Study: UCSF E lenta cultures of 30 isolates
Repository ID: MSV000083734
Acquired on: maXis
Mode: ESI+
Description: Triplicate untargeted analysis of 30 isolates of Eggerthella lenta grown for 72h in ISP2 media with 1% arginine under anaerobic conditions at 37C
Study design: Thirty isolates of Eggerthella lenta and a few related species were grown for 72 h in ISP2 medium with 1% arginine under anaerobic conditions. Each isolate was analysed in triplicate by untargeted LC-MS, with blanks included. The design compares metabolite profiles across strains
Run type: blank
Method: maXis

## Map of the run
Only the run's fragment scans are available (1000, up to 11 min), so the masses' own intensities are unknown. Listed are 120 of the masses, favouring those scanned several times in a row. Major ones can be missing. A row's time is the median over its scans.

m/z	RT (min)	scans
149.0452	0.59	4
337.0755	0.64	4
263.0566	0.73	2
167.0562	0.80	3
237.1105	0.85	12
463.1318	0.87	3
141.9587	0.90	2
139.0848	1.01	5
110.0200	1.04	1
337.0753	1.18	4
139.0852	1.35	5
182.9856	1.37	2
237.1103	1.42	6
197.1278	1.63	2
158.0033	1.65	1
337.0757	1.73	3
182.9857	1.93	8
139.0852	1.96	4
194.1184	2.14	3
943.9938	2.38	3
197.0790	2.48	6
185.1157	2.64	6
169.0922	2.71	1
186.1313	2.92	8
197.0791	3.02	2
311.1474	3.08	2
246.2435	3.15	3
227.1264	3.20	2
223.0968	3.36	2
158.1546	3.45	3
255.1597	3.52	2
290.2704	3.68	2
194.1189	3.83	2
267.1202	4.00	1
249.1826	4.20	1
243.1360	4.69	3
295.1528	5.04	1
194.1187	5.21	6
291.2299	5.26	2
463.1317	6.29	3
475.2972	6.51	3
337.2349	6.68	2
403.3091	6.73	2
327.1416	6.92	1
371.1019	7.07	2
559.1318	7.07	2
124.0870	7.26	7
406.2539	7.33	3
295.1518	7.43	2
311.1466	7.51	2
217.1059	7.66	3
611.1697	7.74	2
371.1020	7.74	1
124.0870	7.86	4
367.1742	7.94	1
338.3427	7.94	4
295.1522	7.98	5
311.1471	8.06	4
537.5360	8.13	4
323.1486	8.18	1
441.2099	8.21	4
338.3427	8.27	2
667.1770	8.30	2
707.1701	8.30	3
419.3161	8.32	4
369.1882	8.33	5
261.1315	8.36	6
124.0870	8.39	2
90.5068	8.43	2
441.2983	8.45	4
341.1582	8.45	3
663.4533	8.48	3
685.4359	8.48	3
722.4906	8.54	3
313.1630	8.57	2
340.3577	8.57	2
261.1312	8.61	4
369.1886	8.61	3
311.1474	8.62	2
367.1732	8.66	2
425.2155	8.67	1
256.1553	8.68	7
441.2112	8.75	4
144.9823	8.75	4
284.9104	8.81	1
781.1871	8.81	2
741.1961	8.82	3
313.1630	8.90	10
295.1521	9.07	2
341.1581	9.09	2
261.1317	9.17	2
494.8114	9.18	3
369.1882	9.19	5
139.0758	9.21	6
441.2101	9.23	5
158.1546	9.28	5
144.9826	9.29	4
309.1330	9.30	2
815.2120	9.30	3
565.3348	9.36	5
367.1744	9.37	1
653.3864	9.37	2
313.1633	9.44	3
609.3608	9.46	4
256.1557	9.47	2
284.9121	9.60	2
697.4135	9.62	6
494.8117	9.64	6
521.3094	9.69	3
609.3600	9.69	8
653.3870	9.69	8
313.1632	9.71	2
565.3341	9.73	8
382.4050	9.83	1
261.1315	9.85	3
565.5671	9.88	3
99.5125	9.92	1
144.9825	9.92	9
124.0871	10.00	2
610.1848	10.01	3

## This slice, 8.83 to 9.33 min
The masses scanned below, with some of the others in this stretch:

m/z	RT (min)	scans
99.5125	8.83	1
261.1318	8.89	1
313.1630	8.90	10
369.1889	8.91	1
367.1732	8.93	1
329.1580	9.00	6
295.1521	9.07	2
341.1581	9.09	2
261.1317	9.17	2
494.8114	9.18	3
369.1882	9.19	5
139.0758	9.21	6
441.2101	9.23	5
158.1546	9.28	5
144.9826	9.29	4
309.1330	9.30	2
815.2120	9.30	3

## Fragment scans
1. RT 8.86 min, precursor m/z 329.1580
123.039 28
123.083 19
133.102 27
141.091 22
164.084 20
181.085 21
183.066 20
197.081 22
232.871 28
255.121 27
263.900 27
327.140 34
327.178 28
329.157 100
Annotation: Tentative composition C14H26NaO7+. This ion alone may not settle the call.

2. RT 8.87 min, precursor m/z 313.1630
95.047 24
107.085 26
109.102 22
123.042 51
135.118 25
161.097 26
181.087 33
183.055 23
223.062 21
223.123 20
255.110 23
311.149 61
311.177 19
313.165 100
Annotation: Tentative composition C14H26NaO6+. The call may need more than this one scan.

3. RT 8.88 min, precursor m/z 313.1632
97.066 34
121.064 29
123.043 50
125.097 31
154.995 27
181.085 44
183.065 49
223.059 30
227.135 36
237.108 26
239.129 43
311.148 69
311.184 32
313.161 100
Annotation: Tentative composition C14H26NaO6+. The call may need more than this one scan.

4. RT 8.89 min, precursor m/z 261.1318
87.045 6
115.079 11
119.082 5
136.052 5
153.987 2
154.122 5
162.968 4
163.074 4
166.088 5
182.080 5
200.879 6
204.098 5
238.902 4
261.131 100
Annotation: Small ions: 166.088 C9H12NO2+, 119.082 C4H11N2O2+.

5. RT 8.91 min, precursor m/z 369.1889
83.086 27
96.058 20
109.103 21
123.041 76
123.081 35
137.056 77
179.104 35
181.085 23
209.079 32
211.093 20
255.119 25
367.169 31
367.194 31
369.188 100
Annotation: Small ions: 123.081 C8H11O+, 83.086 C6H11+.

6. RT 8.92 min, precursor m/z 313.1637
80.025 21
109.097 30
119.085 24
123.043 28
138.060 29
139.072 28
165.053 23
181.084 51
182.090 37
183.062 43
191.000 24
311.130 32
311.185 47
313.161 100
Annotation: Tentative composition C14H26NaO6+. The call may need more than this one scan.

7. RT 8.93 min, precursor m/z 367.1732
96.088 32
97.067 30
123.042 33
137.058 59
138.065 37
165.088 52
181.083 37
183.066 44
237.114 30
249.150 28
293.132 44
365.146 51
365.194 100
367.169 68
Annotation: Unknown.

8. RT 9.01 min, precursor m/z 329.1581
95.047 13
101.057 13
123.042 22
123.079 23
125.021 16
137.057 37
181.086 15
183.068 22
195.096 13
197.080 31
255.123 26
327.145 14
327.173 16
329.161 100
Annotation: No confident match or formula.

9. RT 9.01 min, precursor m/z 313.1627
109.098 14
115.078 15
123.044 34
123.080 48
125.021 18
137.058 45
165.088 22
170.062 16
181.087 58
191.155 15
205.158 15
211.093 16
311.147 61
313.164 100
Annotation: Tentative composition C14H26NaO6+. The call may need more than this one scan.

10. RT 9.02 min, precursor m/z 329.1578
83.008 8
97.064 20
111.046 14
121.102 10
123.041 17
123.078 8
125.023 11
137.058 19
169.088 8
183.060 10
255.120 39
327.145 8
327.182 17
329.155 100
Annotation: Tentative composition C14H26NaO7+. This ion alone may not settle the call.

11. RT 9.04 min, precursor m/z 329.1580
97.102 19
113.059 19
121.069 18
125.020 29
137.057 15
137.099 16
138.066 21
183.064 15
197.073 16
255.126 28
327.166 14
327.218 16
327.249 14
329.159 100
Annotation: Tentative composition C14H26NaO7+. This ion alone may not settle the call.

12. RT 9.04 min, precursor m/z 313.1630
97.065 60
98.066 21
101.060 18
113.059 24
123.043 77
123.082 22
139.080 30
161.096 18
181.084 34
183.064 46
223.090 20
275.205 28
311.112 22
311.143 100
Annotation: Small ions: 101.060 C5H9O2+.

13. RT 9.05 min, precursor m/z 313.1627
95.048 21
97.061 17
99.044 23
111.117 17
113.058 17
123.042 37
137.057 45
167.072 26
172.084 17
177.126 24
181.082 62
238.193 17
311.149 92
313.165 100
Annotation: Small ions: 111.117 C8H15+.

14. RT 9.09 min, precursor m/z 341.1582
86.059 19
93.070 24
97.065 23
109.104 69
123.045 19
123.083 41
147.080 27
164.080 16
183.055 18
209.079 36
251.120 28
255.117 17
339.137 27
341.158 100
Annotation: Tentative composition C16H22N4NaO3+. This ion alone may not settle the call.

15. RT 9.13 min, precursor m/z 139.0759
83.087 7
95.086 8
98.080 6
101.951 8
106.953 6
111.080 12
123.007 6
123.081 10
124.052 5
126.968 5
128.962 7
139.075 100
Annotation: Composition C8H11O2+; not identified further.

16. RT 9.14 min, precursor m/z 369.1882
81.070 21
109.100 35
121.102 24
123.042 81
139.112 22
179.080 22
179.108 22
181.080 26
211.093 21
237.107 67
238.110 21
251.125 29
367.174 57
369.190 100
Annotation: Small ions: 121.102 C9H13+, 81.070 C6H9+.

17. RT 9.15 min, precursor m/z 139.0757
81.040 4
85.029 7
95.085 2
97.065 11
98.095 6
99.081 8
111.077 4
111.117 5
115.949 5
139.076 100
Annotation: Ion C8H11O2+, likely [M+H]+ of C8H10O2; structure open. Confidence 0.95.
Candidates for C8H10O2 [M+H]+, with the chance of each: 3-Acetyl-2,5-dimethylfuran, CC(=O)c1cc(C)oc1C 0.44 | 5,5-dimethyl-3-oxocyclopentene-1-carbaldehyde, CC1(C)CC(=O)C=C1C=O 0.07 | other 0.49
Fragment ions: 139.076 C8H11O2+ (precursor) | 97.065 C6H9O+ (loss of C2H2O) | 95.085 C7H11+ (loss of CO2) | 85.029 C4H5O2+ (loss of C4H6)

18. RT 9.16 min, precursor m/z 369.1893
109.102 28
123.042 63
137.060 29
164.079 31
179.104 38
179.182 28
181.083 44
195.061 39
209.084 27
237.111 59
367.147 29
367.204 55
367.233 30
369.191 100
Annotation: Tentative composition C19H29O7+. The call may need more than this one scan. Some main peaks are unassigned, so the spectrum may be mixed.

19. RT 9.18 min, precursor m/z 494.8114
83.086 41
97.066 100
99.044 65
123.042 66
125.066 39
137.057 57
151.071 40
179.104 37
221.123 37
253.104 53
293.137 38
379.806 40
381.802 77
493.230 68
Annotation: Small ions: 97.066 C6H9O+, 83.086 C6H11+.

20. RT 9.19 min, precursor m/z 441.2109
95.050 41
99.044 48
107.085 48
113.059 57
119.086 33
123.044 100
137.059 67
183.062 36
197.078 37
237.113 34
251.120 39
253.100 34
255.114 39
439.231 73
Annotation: Small ions: 119.086 C9H11+, 107.085 C8H11+, 95.050 C6H7O+.

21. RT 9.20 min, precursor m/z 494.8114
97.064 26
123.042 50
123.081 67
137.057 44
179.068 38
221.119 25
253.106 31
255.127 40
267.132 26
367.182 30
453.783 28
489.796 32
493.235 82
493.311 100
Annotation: Small ions: 123.081 C8H11O+.

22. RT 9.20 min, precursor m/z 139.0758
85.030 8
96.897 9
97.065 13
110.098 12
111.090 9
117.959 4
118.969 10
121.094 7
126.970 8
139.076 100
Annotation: Ion C8H11O2+, likely [M+H]+ of C8H10O2; structure open.

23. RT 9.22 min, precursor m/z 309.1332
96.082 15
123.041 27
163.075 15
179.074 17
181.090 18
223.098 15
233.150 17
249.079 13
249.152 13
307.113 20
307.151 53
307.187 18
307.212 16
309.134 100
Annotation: Tentative composition C16H21O6+. The call may need more than this one scan. Some main peaks are unassigned, so the spectrum may be mixed.

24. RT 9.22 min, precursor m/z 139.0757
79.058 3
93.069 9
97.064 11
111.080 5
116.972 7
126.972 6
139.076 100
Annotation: Composition C8H11O2+; not identified further. A better scan would help confirm this.

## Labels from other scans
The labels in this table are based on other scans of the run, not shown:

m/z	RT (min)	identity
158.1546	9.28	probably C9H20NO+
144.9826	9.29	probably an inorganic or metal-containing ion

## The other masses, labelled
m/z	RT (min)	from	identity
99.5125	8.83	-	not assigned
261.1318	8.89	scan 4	not assigned
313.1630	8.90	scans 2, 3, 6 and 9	tentatively C14H26NaO6+
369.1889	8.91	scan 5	not assigned
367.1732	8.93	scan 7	not assigned
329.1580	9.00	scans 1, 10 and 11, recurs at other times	tentatively C14H26NaO7+ (perhaps background, or a peak's tail)
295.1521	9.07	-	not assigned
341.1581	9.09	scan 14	tentatively C16H22N4NaO3+
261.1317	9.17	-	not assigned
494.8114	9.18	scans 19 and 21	not assigned
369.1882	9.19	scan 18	tentatively C19H29O7+ (the spectrum may be mixed)
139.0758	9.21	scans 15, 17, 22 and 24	probably C8H10O2 [M+H]+
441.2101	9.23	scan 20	not assigned
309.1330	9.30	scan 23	tentatively C16H21O6+ (the spectrum may be mixed)
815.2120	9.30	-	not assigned